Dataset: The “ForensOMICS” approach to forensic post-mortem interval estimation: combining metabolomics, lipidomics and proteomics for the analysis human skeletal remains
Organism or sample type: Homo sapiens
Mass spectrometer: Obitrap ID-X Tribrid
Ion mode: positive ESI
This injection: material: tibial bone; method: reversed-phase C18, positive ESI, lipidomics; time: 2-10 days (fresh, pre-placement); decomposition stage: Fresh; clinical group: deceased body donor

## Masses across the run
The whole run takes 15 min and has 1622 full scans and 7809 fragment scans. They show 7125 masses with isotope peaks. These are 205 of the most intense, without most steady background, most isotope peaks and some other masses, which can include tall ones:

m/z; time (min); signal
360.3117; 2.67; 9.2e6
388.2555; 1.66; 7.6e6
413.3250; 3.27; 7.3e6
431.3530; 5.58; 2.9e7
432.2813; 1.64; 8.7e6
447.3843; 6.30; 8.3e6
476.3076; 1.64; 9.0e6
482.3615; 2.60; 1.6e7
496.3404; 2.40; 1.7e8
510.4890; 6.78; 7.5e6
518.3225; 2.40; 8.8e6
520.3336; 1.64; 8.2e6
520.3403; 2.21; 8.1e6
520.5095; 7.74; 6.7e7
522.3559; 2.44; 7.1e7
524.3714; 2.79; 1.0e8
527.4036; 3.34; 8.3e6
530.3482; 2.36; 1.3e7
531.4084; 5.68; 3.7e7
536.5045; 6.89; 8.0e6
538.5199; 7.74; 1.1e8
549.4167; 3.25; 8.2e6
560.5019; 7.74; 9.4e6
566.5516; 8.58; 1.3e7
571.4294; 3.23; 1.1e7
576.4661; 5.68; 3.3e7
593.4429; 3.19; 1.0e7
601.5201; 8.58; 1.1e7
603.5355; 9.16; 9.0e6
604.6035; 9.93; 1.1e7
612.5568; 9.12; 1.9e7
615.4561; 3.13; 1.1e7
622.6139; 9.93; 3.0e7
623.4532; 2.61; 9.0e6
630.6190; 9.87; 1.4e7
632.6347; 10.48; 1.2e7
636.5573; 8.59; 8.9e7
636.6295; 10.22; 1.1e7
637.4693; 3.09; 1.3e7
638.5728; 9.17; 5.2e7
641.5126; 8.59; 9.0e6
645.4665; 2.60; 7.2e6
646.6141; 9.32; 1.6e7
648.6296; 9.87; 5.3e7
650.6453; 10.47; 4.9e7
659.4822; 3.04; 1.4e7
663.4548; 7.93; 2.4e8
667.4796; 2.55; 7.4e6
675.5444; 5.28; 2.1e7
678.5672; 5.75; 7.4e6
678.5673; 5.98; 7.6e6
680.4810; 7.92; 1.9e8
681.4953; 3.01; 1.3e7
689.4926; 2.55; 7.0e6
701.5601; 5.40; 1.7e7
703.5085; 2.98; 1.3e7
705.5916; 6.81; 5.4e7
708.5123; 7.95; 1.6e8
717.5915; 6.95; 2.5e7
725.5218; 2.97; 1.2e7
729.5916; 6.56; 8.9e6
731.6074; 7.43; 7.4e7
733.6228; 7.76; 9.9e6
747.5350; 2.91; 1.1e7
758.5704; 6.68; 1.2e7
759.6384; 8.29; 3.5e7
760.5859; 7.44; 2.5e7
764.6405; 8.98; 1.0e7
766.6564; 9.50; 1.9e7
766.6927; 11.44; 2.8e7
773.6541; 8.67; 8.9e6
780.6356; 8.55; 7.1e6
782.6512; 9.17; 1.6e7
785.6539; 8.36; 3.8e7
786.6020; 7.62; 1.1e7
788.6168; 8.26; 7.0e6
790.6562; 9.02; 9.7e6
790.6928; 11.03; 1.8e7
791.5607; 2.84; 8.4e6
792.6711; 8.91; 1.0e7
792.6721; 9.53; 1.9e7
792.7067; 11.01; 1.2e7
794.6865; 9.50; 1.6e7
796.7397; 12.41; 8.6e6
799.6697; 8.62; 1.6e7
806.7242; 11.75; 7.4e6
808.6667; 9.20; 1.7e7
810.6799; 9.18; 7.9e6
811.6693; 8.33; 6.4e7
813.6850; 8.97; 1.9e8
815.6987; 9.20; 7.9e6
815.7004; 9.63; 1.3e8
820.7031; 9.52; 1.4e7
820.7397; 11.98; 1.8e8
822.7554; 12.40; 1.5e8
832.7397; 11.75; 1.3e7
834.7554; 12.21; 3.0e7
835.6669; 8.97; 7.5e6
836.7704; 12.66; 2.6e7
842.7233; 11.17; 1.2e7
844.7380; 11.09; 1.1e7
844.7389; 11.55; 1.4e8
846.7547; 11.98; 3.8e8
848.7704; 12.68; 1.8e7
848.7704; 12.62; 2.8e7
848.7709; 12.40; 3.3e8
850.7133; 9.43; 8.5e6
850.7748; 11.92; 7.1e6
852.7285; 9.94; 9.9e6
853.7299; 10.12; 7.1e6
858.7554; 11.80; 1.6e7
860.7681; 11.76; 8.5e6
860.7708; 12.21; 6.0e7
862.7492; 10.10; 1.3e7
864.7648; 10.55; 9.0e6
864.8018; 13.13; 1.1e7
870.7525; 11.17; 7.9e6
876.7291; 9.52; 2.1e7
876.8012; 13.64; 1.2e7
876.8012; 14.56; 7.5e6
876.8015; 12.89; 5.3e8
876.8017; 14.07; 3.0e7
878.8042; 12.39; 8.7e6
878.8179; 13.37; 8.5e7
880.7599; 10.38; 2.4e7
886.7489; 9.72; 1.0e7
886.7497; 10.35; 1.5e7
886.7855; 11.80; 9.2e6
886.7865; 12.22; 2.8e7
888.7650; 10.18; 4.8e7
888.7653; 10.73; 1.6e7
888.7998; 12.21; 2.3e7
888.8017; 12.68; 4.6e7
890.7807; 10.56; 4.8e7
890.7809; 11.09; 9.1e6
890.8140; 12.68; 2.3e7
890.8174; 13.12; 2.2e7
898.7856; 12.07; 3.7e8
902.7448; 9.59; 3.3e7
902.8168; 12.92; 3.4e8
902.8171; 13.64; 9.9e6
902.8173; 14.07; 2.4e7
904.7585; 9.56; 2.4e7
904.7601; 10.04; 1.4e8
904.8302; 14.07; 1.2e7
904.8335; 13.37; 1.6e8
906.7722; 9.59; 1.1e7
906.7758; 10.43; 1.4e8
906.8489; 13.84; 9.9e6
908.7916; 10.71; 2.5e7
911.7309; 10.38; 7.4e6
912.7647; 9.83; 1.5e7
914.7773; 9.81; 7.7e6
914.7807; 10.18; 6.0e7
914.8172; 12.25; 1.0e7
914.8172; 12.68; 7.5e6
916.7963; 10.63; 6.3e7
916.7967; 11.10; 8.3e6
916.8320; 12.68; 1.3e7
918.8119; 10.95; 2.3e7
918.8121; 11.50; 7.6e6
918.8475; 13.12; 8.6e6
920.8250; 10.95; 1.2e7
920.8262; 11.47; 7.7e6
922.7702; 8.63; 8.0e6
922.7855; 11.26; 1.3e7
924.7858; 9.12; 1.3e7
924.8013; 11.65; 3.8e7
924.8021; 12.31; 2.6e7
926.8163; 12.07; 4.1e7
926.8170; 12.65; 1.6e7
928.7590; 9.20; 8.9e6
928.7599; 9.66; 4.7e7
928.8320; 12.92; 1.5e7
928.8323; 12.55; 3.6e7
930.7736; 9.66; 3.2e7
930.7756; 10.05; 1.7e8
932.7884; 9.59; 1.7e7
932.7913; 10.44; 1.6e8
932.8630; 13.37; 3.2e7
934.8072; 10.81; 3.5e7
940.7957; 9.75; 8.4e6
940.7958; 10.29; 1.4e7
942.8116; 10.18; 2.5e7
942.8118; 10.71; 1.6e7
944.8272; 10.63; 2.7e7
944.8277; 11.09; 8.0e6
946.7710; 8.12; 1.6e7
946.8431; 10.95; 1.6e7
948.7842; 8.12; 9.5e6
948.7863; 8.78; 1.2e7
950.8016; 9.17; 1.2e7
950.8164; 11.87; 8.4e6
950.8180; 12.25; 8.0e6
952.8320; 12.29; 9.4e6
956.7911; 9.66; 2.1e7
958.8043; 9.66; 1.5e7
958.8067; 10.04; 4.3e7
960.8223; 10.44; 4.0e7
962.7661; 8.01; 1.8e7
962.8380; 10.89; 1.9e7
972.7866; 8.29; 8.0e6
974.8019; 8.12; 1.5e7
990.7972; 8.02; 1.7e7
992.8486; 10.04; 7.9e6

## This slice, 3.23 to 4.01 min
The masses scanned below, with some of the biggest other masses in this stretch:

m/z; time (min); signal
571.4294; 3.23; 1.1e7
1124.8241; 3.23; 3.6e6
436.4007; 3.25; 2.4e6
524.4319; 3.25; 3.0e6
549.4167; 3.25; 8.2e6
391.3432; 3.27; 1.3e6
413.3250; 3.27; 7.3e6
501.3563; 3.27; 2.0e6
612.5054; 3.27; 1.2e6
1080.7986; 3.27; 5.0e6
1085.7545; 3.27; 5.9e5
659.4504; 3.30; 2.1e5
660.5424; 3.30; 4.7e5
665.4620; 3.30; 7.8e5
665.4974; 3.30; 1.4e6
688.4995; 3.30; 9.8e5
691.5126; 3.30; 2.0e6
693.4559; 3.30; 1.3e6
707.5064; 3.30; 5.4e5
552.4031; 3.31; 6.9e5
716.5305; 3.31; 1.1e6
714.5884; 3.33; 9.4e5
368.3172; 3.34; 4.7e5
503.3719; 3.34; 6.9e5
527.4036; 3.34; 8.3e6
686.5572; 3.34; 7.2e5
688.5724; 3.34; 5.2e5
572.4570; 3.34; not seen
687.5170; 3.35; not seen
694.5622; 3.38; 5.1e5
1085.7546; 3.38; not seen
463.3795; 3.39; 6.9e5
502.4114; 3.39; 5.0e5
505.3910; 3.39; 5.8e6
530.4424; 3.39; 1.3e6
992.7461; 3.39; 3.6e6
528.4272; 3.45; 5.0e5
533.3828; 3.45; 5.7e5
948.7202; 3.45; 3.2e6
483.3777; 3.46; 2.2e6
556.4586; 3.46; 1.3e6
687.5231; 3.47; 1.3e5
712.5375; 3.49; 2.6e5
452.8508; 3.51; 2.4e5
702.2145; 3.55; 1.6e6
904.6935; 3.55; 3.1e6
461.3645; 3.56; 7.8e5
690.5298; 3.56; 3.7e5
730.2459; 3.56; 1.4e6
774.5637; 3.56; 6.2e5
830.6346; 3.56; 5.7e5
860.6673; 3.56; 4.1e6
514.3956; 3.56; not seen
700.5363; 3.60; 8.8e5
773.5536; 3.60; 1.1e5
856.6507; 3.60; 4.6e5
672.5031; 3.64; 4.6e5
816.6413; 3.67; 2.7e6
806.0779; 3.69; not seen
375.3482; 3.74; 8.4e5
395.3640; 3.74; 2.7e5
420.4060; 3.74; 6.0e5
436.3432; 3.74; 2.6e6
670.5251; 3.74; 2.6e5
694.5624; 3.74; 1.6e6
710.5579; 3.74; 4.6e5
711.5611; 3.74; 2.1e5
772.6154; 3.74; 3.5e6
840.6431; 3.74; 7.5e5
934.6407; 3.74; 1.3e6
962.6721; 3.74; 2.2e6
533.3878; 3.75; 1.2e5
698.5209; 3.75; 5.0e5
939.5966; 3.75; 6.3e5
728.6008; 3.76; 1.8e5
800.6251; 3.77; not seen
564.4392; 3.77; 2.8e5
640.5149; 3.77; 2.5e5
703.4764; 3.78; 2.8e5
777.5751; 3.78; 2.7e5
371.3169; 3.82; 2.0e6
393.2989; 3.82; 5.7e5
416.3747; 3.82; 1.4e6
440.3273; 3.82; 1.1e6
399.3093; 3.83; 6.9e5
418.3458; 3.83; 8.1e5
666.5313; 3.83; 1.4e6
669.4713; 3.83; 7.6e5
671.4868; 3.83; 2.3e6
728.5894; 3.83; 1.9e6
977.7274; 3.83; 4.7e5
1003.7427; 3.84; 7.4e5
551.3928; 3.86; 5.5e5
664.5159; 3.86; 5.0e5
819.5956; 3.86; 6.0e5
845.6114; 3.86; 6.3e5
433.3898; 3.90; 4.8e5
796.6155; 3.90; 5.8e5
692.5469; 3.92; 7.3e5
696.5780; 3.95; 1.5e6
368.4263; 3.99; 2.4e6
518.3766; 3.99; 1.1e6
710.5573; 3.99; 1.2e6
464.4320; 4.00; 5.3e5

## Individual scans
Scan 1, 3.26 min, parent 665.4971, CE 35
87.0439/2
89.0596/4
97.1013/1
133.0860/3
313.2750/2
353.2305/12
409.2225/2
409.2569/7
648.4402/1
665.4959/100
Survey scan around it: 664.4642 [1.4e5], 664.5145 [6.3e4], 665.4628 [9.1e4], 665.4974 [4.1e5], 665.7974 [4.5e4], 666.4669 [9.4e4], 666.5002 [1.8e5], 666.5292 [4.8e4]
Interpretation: Likely formula C37H70O8 ([M+Na]+, ion C37H70NaO8+). (p = 0.81)

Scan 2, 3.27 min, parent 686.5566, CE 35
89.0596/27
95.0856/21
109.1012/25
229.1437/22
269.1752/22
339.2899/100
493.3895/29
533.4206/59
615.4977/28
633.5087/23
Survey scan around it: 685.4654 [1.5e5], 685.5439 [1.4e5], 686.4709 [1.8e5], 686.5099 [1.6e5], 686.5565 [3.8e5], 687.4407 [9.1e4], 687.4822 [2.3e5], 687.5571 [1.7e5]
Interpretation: Ion formula probably C39H76NO8+.

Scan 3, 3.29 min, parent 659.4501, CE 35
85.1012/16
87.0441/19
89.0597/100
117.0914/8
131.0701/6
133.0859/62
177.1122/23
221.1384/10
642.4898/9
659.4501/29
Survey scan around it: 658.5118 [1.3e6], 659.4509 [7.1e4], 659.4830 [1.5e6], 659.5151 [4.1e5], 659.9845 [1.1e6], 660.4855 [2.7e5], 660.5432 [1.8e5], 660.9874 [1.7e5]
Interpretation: Small ions: 133.0859 C6H13O3+, 117.0914 C6H13O2+, 89.0597 C4H9O2+, 87.0441 C4H7O2+, 85.1012 C6H13+. Possible markers: 133.0859 (polyethylene glycol unit), 89.0597 (polyethylene glycol unit). Ranked ion formulas (unconfirmed): C37H64NaO8+ 0.38. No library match. The spectrum may be mixed.

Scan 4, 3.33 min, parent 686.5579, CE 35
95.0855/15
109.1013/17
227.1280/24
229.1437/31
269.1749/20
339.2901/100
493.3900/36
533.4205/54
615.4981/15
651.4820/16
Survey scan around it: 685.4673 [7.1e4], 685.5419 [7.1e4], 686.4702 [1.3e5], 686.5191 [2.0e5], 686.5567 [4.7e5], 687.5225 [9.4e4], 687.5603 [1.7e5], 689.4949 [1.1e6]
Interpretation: Ion formula probably C39H76NO8+.

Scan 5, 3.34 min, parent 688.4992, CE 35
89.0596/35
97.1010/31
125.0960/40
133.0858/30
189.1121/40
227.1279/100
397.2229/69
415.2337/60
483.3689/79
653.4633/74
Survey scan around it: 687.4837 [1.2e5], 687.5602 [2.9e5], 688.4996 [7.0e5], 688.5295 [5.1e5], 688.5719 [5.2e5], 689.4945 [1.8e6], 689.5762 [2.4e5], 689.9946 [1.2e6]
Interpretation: Composition C37H70NO10+; not identified further. (p = 0.99) Class: Glycerolipids.

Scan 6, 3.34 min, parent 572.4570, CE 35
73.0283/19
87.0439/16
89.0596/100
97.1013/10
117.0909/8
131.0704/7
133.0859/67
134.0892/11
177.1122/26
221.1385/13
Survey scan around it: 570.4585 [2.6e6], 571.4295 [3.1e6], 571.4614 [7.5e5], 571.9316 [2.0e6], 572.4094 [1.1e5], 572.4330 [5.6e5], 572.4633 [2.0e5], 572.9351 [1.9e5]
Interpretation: Small ions: 133.0859 C6H13O3+, 97.1013 C7H13+, 89.0596 C4H9O2+, 87.0439 C4H7O2+, 73.0283 C3H5O2+. Possible markers: 133.0859 (polyethylene glycol unit), 89.0596 (polyethylene glycol unit). Formula: undetermined. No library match.

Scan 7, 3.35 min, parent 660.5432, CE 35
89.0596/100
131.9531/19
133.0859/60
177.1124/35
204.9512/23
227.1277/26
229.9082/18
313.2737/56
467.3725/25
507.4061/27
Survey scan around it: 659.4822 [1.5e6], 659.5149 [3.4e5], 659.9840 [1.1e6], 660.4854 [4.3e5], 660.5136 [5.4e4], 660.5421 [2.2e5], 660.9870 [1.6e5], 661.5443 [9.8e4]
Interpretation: Appears at about the same time as scan 1, and the two masses fit one molecule, C37H70O8, as [M+Na]+ there and [M+NH4]+ here. So this ion is probably C37H74NO8+.

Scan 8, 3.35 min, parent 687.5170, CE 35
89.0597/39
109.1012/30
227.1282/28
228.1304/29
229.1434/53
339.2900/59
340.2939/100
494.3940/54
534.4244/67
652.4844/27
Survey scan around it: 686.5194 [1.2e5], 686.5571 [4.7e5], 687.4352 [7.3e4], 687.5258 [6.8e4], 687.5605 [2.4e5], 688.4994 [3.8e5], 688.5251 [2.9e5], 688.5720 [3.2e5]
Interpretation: Small ions: 109.1012 C8H13+, 89.0597 C4H9O2+. Possible markers: 89.0597 (polyethylene glycol unit). Formula: undetermined. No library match.

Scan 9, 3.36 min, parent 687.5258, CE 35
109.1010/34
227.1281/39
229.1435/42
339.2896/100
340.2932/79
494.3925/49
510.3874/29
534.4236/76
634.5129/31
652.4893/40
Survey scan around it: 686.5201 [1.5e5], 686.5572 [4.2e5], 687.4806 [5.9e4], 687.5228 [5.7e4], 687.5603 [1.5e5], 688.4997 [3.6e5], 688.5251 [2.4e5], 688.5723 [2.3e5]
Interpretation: Neutral losses: H2O + NH3 to 652.4893. Small ions: 109.1010 C8H13+. Formula: undetermined. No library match. The spectrum may be mixed.

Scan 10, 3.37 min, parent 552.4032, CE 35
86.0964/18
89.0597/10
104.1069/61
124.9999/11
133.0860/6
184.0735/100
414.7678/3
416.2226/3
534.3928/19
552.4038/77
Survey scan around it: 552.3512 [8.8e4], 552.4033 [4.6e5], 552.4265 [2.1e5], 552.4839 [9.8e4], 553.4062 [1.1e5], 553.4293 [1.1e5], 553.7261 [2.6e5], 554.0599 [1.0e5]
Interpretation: Level 3: LPC 20:0 | C28H58NO7P | [M+H]+.

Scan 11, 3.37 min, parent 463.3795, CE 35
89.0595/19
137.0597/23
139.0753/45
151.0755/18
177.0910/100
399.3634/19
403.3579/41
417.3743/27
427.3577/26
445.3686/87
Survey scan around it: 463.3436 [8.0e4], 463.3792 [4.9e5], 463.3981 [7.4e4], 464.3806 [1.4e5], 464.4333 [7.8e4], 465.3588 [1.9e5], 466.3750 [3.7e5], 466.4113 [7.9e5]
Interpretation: Neutral losses: H2O to 445.3686, 2 H2O to 427.3577, CH2O2 to 417.3743, C2H4O2 to 403.3579. Likely formula C29H50O4 ([M+H]+, ion C29H51O4+). (p = 0.84).
Possible structures for C29H50O4 [M+H]+ (probability):
  Alpha-Tocospiro A, CC(=O)C1(O)C(C)=C(C)C(=O)C12CCC(C)(CCCC(C)CCCC(C)CCCC(C)C)O2, p=6%
  CC(=O)C12OC(C)(CCCC(C)CCCC(C)CCCC(C)C)CCC1(O)C(=O)C(C)=C2C, p=5%
  CC1=C(C)C(=O)C2(CCC(C)(O)CCCC(C)CCCC(C)CCCC(C)C)OC2(C)C1=O, p=3%
  something else, p=86%

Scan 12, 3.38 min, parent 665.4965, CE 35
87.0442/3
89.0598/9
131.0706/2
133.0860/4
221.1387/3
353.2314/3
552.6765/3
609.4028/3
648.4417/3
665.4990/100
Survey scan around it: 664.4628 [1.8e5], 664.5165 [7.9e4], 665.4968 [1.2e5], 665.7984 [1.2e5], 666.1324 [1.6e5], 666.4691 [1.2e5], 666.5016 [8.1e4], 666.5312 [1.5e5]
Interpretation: Likely formula C37H70O8 ([M+Na]+, ion C37H70NaO8+). A better scan would help confirm this. (p = 0.78) The spectrum may be mixed.

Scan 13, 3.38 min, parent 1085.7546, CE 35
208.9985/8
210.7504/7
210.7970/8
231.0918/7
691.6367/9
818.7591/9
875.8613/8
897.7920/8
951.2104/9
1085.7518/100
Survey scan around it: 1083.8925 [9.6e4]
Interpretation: Ion formula probably C54H110NaO19+. This ion alone may not settle the call.

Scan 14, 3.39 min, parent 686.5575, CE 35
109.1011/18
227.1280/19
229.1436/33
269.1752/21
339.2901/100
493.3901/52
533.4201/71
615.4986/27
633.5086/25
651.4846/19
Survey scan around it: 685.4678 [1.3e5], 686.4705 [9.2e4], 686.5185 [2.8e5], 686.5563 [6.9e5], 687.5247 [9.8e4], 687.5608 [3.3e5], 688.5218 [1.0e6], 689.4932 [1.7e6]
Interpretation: Ion formula probably C39H76NO8+.

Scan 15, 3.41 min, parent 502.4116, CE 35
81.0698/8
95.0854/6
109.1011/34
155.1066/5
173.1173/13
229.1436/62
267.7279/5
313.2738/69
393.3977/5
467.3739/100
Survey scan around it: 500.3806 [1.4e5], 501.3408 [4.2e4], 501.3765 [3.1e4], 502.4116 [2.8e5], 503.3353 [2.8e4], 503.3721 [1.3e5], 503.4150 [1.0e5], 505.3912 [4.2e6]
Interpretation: Ion formula probably C28H56NO6+.

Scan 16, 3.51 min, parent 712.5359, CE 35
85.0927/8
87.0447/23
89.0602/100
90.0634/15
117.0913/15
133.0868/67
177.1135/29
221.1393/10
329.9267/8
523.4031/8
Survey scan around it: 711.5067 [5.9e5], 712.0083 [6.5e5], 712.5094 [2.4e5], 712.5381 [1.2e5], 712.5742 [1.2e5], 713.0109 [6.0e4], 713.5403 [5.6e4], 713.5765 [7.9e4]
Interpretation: Ion formula probably C40H74NO9+. A better scan would help confirm this. (p = 0.70) The spectrum may be mixed.

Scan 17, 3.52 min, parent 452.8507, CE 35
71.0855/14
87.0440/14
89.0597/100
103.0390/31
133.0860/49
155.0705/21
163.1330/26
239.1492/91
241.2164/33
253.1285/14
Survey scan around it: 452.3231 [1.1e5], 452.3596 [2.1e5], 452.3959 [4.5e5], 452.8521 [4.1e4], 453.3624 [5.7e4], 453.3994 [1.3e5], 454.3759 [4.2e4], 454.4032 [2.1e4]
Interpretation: Small ions: 163.1330 C8H19O3+, 155.0705 C8H11O3+, 133.0860 C6H13O3+, 103.0390 C4H7O3+, 89.0597 C4H9O2+. Possible markers: 133.0860 (polyethylene glycol unit), 89.0597 (polyethylene glycol unit). Formula: undetermined. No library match. The spectrum may be mixed.

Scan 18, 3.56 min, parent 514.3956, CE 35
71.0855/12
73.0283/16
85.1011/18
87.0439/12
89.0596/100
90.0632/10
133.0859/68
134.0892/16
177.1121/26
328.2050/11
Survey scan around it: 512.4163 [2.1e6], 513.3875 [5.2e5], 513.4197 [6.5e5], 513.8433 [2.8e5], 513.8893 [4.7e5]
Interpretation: [M+NH4]+ of C25H52O9; best candidate, uncertain: CCCCCCCCCOCCOCCOCCOCCOCCOCCOCCOCCO. (p = 0.51). Class: Organooxygen compounds. A better scan would help confirm this.
Possible structures for C25H52O9 [M+NH4]+ (probability):
  CCCCCCCCCOCCOCCOCCOCCOCCOCCOCCOCCO, p=51%
  something else, p=49%

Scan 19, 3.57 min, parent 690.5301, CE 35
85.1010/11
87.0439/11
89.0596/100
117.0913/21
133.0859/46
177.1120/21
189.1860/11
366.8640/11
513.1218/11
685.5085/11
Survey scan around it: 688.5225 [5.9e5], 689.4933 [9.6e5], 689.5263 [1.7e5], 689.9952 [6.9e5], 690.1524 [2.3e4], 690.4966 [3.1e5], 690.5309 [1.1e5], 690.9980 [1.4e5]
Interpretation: Ion formula probably C39H73NNaO7+. This ion alone may not settle the call. (p = 0.86) The spectrum may be mixed.

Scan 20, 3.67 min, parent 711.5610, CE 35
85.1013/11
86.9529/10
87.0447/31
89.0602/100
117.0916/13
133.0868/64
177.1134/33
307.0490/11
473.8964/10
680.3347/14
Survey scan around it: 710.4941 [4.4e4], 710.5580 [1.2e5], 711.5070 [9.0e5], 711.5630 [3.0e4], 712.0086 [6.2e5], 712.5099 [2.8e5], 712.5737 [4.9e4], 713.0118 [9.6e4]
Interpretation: [M+H]+ of C38H78O11; a weak lead is CCCCCCCCCCCCCCCCCCOCCOCCOCCOCCOCCOCCOCCOCCOCCOCCO or something close to it. (p = 0.51) Class: Organooxygen compounds. The spectrum may be mixed.
Possible structures for C38H78O11 [M+H]+ (probability):
  CCCCCCCCCCCCCCCCCCOCCOCCOCCOCCOCCOCCOCCOCCOCCOCCO, p=39%
  something else, p=61%

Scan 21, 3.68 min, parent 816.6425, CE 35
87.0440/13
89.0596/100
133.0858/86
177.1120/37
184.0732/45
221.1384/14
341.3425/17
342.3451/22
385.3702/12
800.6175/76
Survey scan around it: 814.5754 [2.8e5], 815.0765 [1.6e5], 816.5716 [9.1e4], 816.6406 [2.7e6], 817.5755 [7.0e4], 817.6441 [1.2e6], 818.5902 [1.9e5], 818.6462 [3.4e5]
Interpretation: Small ions: 133.0858 C6H13O3+, 89.0596 C4H9O2+, 87.0440 C4H7O2+. Possible markers: 133.0858 (polyethylene glycol unit), 89.0596 (polyethylene glycol unit). Formula: undetermined. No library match.

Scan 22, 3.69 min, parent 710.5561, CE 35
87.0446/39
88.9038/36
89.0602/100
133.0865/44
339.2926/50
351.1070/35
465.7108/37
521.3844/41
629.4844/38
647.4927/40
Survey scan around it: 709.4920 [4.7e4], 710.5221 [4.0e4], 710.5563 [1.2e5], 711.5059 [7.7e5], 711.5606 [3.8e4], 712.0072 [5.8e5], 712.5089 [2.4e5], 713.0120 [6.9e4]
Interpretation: Ion formula probably C41H76NO8+. A better scan would help confirm this.

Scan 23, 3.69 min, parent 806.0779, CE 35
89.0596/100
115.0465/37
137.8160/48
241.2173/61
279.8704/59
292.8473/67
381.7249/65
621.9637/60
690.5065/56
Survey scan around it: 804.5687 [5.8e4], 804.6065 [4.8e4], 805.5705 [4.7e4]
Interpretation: [M+K]+ of C21H36N7O16P3S; best candidate, uncertain: Coenzyme a, CC(C)(COP(=O)(O)OP(=O)(O)OCC1OC(n2cnc3c(N)ncnc32)C(O)C1OP(=O)(O)O)C(O)C(=O)NCCC(=O)NCCS.

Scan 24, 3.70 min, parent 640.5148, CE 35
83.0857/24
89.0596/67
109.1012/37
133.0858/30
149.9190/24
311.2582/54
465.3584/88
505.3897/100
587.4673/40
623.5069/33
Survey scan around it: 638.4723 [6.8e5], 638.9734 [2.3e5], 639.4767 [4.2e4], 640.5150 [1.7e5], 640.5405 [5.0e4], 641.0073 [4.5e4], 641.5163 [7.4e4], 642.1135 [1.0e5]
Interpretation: Ion formula probably C37H70NO7+. (p = 0.63)

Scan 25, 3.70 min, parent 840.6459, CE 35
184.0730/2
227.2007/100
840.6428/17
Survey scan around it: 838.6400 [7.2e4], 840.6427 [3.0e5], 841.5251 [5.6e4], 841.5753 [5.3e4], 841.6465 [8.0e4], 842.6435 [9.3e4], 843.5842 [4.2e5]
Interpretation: Ion formula probably C48H88NO10+.

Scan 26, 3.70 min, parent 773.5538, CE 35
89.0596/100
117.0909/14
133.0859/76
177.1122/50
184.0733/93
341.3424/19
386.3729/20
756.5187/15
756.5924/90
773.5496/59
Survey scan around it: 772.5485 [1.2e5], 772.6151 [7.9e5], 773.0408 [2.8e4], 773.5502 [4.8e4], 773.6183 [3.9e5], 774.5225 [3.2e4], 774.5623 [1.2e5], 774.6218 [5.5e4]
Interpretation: Probably PC 34:3;O, C42H78NO9P, as [M+H]+. The selected precursor is its M+1 isotope peak. (p = 0.74) The spectrum may be mixed.

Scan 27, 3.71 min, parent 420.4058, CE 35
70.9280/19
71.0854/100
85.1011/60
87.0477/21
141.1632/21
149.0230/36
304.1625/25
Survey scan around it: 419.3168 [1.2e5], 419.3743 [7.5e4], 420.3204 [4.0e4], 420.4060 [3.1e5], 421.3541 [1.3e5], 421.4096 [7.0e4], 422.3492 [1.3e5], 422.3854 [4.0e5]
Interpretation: Small ions: 141.1632 C10H21+, 85.1011 C6H13+, 71.0854 C5H11+. Formula: undetermined. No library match.

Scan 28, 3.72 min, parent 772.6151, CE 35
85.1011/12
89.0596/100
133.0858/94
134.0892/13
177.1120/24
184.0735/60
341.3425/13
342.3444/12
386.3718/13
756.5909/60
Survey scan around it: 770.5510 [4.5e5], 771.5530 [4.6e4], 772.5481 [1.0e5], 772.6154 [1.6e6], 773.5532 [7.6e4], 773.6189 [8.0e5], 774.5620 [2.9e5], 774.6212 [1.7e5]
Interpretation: Small ions: 133.0858 C6H13O3+, 89.0596 C4H9O2+, 85.1011 C6H13+. Possible markers: 133.0858 (polyethylene glycol unit), 89.0596 (polyethylene glycol unit). Formula: undetermined. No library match.

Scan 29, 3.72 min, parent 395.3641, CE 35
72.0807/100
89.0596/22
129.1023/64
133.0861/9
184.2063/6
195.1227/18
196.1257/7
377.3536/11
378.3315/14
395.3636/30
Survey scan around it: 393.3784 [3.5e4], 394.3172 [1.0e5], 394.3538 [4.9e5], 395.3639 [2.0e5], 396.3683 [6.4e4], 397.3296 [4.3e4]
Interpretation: Neutral losses: H2O to 377.3536. Ion formula probably C24H47N2O2+. This spectrum alone may not be enough to confirm it. (p = 0.61)

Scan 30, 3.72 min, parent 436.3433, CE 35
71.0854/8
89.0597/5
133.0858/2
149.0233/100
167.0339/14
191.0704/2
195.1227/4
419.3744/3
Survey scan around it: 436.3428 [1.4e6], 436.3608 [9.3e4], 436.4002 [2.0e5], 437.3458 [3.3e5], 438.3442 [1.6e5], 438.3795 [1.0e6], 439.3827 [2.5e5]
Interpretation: Likely formula C26H42O4 ([M+NH4]+, ion C26H46NO4+). (p = 0.81). Class: Benzene and substituted derivatives.
Possible structures for C26H42O4 [M+NH4]+ (probability):
  Dinonyl phthalate, CCCCCCCCCOC(=O)c1ccccc1C(=O)OCCCCCCCCC, p=10%
  dinonan-2-yl benzene-1,3-dicarboxylate, CCCCCCCC(C)OC(=O)c1cccc(C(=O)OC(C)CCCCCCC)c1, p=3%
  Di(2,6-dimethyl-4-heptyl) phthalate, CC(C)CC(CC(C)C)OC(=O)c1ccccc1C(=O)OC(CC(C)C)CC(C)C, p=3%
  something else, p=84%

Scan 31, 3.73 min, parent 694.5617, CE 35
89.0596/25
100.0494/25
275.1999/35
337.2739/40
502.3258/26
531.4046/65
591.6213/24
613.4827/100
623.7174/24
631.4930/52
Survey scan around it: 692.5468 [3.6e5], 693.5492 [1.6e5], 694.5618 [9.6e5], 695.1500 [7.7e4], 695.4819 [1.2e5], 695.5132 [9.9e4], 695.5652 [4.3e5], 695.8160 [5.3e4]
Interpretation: Small ions: 89.0596 C4H9O2+. Possible markers: 89.0596 (polyethylene glycol unit). Ranked ion formulas (unconfirmed): C41H76NO7+ 0.35. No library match.

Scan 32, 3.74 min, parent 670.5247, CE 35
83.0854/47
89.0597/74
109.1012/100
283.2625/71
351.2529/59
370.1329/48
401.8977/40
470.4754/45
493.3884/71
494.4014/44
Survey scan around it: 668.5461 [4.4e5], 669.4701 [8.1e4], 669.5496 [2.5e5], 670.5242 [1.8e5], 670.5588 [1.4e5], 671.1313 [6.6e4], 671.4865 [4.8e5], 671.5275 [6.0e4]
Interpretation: Ion formula probably C38H72NO8+. (p = 0.65) The spectrum may be mixed.
Possible structures for C38H68O8 [M+NH4]+ (probability):
  CCCCCCCCCCCCCCCC(=O)OCC(OC(=O)CCCCCCCCCCCCCCC)C1OC(=O)C(O)=C1O, p=8%
  CCCCCCCCCCCCCCCC(=O)OCC(O)C1OC(=O)C(OC(=O)CCCCCCCCCCCCCCC)=C1O, p=6%
  CCCCCCCCCCCCC(O)C1CCC(C(O)CCCC2OC(C)(C)OC2CCCCCC(O)CC2=CC(C)OC2=O)O1, p=5%
  something else, p=81%

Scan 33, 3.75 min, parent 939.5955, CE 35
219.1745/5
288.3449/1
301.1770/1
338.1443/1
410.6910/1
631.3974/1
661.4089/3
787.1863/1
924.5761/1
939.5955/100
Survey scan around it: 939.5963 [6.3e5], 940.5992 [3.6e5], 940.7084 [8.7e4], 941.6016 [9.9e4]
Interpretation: [M+Na]+ of C56H84O10; best candidate, uncertain: CC(C)(C)c1cc(CCC(=O)OCC(CO)(COC(=O)CCc2cc(C(C)(C)C)c(O)c(C(C)(C)C)c2)COC(=O)CCc2cc(C(C)(C)C)c(O)c(C(C)(C)C)c2)cc(C(C)(C)C)c1O. A better scan would help confirm this. (p = 0.67).
Possible structures for C56H84O10 [M+Na]+ (probability):
  CC(C)(C)c1cc(CCC(=O)OCC(CO)(COC(=O)CCc2cc(C(C)(C)C)c(O)c(C(C)(C)C)c2)COC(=O)CCc2cc(C(C)(C)C)c(O)c(C(C)(C)C)c2)cc(C(C)(C)C)c1O, p=67%
  something else, p=33%

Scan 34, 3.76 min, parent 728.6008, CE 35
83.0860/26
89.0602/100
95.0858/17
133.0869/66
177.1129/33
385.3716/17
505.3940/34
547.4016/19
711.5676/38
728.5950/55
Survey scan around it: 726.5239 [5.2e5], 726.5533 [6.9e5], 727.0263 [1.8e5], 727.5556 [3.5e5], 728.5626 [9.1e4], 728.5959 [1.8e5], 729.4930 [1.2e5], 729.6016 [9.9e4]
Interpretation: Small ions: 95.0858 C7H11+, 89.0602 C4H9O2+, 83.0860 C6H11+. Possible markers: 89.0602 (polyethylene glycol unit). Formula: undetermined. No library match.

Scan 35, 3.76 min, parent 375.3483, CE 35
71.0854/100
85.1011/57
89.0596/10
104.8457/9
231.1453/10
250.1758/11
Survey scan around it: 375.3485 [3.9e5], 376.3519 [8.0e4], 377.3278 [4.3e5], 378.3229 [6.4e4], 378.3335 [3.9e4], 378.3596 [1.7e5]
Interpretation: Ion formula probably C22H47O4+. A better scan would help confirm this. (p = 0.83)

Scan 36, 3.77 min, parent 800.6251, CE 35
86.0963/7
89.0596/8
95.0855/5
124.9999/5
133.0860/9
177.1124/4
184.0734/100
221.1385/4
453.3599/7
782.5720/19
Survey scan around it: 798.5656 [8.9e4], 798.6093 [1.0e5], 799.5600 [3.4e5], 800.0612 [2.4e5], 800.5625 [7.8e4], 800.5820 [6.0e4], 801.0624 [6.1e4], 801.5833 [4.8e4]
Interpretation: Small ions: 133.0860 C6H13O3+, 89.0596 C4H9O2+, 86.0963 C5H12N+. Formula: undetermined. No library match.

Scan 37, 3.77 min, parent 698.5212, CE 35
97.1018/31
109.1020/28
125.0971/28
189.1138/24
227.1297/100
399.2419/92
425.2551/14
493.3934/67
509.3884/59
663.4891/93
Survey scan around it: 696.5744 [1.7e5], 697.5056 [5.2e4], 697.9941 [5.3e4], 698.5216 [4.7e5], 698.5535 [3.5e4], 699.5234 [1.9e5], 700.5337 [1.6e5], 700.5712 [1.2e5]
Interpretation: Ion formula probably C39H72NO9+.

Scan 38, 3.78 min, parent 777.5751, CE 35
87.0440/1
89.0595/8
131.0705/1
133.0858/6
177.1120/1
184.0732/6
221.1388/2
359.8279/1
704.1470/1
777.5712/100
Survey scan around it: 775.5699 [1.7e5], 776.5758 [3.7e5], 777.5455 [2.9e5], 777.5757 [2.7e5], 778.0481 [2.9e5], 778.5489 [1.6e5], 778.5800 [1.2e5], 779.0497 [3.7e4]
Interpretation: Small ions: 133.0858 C6H13O3+, 131.0705 C6H11O3+, 89.0595 C4H9O2+, 87.0440 C4H7O2+. Possible markers: 133.0858 (polyethylene glycol unit), 89.0595 (polyethylene glycol unit). Formula: undetermined. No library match. The spectrum may be mixed.

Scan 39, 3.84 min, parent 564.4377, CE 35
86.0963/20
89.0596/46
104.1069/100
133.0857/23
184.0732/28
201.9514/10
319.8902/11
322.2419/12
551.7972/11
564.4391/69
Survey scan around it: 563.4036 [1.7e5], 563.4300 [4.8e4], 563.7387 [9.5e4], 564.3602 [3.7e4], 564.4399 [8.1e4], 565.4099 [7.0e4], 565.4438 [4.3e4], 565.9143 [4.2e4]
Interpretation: Tentatively the lipid LPC O-22:1 (C30H62NO6P, [M+H]+). (p = 0.61)

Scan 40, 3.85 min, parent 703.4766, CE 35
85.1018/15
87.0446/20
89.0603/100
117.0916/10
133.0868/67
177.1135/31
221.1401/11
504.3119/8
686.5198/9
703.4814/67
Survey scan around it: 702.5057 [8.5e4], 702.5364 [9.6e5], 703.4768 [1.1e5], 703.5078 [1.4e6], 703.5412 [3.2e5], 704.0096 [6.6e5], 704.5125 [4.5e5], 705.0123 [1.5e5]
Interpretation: Small ions: 89.0603 C4H9O2+, 87.0446 C4H7O2+, 85.1018 C6H13+. Possible markers: 89.0603 (polyethylene glycol unit). Formula: undetermined. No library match. The spectrum may be mixed.

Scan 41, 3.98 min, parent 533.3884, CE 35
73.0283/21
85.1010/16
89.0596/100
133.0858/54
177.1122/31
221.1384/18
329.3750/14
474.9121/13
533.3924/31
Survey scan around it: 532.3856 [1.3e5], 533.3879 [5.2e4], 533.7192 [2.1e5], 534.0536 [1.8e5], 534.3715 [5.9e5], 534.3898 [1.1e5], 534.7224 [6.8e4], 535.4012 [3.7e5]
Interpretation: Small ions: 133.0858 C6H13O3+, 89.0596 C4H9O2+, 85.1010 C6H13+, 73.0283 C3H5O2+. Possible markers: 133.0858 (polyethylene glycol unit), 89.0596 (polyethylene glycol unit). Formula: undetermined. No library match. The spectrum may be mixed.

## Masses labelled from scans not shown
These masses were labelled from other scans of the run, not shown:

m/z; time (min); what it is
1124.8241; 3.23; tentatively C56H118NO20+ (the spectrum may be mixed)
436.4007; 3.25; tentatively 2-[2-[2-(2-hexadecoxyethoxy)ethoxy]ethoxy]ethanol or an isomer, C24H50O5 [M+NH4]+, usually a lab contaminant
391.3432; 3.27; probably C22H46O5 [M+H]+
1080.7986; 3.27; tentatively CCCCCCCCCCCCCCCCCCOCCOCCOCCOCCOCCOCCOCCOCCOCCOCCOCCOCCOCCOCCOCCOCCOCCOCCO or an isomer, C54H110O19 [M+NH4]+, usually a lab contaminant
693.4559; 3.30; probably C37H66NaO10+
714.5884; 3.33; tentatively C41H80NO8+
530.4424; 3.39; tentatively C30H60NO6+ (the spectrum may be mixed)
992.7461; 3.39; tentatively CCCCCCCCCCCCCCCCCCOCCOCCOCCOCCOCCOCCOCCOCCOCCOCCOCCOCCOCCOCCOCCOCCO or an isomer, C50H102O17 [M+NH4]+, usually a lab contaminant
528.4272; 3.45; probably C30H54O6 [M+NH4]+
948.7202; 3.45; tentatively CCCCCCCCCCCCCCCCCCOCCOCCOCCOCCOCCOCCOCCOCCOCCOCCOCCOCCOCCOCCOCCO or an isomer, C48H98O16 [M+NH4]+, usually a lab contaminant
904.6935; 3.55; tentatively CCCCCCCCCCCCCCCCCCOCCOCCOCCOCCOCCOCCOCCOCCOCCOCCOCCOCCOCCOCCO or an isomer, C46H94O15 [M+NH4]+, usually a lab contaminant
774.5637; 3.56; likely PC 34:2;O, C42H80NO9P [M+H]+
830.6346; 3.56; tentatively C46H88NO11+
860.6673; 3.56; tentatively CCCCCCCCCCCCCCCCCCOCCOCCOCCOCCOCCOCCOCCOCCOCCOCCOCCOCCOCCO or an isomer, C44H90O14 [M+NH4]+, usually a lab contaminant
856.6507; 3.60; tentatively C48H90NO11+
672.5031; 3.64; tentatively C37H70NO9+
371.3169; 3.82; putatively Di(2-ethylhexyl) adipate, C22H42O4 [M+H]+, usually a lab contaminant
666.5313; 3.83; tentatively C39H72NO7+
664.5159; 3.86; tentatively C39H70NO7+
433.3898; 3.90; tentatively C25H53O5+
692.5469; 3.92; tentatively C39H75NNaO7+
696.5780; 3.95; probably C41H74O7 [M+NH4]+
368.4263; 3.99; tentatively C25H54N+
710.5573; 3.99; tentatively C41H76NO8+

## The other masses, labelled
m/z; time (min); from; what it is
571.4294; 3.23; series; probably a PEG-type polymer or detergent, in a series 44.026 Da apart in neutral mass
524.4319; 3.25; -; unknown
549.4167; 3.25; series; probably a PEG-type polymer or detergent, in a series 44.026 Da apart in neutral mass
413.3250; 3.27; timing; probably [M+Na]+ of the molecule that gives 391.3432 (C22H46O5)
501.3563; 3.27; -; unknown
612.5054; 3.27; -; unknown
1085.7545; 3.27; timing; probably [M+Na]+ of the molecule that gives 1080.7986 (C54H110O19), usually a lab contaminant
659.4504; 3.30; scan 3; unknown
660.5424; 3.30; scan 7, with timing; probably [M+NH4]+ of the molecule that gives 665.4974 (C37H70O8)
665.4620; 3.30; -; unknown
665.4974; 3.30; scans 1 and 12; probably C37H70O8 [M+Na]+
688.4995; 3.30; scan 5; C37H70NO10+
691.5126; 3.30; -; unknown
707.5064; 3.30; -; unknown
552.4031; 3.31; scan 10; LPC 20:0, C28H58NO7P [M+H]+
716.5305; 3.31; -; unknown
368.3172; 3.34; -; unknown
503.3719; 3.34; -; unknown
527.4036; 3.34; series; probably a PEG-type polymer or detergent, in a series 44.026 Da apart in neutral mass
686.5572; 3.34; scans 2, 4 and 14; tentatively C39H76NO8+
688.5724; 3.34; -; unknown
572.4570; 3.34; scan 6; unknown
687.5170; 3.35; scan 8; unknown
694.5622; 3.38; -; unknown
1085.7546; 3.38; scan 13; tentatively C54H110NaO19+ (not in the survey scan, so doubtful)
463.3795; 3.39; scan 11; probably C29H50O4 [M+H]+
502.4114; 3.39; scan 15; tentatively C28H56NO6+
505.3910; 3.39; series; probably a PEG-type polymer or detergent, in a series 44.026 Da apart in neutral mass
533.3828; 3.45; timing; probably [M+Na]+ of the molecule that gives 528.4272 (C30H54O6)
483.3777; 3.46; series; probably a PEG-type polymer or detergent, in a series 44.026 Da apart in neutral mass
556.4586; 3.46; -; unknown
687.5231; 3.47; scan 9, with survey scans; probably an isotope peak of 686.5196
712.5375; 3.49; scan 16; tentatively C40H74NO9+ (the spectrum may be mixed)
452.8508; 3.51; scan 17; unknown
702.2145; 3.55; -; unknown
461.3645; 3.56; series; probably a PEG-type polymer or detergent, in a series 44.026 Da apart in neutral mass
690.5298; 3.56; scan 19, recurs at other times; tentatively C39H73NNaO7+ (the spectrum may be mixed) (perhaps background, or a peak's tail)
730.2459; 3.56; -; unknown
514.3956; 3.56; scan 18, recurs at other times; tentatively CCCCCCCCCOCCOCCOCCOCCOCCOCCOCCOCCO, C25H52O9 [M+NH4]+, usually a lab contaminant (not in the survey scan, so doubtful) (perhaps background, or a peak's tail)
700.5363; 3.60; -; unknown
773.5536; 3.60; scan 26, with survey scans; probably an isotope peak of 772.5494
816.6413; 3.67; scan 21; unknown
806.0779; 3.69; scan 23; tentatively Coenzyme a, C21H36N7O16P3S [M+K]+ (not in the survey scan, so doubtful)
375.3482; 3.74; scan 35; tentatively C22H47O4+
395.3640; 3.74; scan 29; tentatively C24H47N2O2+
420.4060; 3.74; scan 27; unknown
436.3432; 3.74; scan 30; probably C26H42O4 [M+NH4]+
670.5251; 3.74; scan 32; tentatively C38H72NO8+ (the spectrum may be mixed)
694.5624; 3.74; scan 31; unknown
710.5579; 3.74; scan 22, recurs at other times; tentatively C41H76NO8+ (perhaps background, or a peak's tail)
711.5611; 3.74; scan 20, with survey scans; probably an isotope peak of 710.5579, and not the ion that its scan alone suggests
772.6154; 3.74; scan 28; unknown
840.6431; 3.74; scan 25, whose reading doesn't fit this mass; unknown
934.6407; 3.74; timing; probably [M+NH4]+ of the molecule that gives 939.5966 (C56H84O10), usually a lab contaminant
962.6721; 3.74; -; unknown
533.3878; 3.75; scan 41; unknown
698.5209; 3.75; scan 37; tentatively C39H72NO9+
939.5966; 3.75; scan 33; tentatively CC(C)(C)c1cc(CCC(=O)OCC(CO)(COC(=O)CCc2cc(C(C)(C)C)c(O)c(C(C)(C)C)c2)COC(=O)CCc2cc(C(C)(C)C)c(O)c(C(C)(C)C)c2)cc(C(C)(C)C)c1O, C56H84O10 [M+Na]+, usually a lab contaminant
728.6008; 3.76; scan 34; unknown
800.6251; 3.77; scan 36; unknown
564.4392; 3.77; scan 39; tentatively LPC O-22:1, C30H62NO6P [M+H]+
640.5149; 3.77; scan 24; tentatively C37H70NO7+
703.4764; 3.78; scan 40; unknown
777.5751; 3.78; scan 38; unknown
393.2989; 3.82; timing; probably [M+Na]+ of the molecule that gives 371.3169 (putatively Di(2-ethylhexyl) adipate), usually a lab contaminant
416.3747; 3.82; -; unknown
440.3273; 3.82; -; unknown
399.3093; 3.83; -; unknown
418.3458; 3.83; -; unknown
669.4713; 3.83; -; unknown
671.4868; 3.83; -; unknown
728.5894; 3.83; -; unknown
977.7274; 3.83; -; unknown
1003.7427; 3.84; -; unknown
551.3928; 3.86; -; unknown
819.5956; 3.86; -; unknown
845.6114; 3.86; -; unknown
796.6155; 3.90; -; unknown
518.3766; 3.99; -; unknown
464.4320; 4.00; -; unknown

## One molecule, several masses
- At 3.27 min, 2 masses probably come from one molecule, tentatively CCCCCCCCCCCCCCCCCCOCCOCCOCCOCCOCCOCCOCCOCCOCCOCCOCCOCCOCCOCCOCCOCCOCCOCCO or an isomer (C54H110O19), usually a lab contaminant: 1080.7986 [M+NH4]+ and 1085.7545 [M+Na]+.
- At 3.27 min, 2 masses probably come from one molecule, C22H46O5: 391.3432 [M+H]+ and 413.3250 [M+Na]+.
- At 3.30 min, 2 masses probably come from one molecule, C37H70O8: 665.4974 [M+Na]+ and 660.5424 [M+NH4]+.
- At 3.45 min, 2 masses probably come from one molecule, C30H54O6: 528.4272 [M+NH4]+ and 533.3828 [M+Na]+.
- At 3.75 min, 2 masses probably come from one molecule, tentatively CC(C)(C)c1cc(CCC(=O)OCC(CO)(COC(=O)CCc2cc(C(C)(C)C)c(O)c(C(C)(C)C)c2)COC(=O)CCc2cc(C(C)(C)C)c(O)c(C(C)(C)C)c2)cc(C(C)(C)C)c1O (C56H84O10), usually a lab contaminant: 939.5966 [M+Na]+ and 934.6407 [M+NH4]+.
- At 3.82 min, 2 masses probably come from one molecule, putatively Di(2-ethylhexyl) adipate (C22H42O4), usually a lab contaminant: 371.3169 [M+H]+ and 393.2989 [M+Na]+.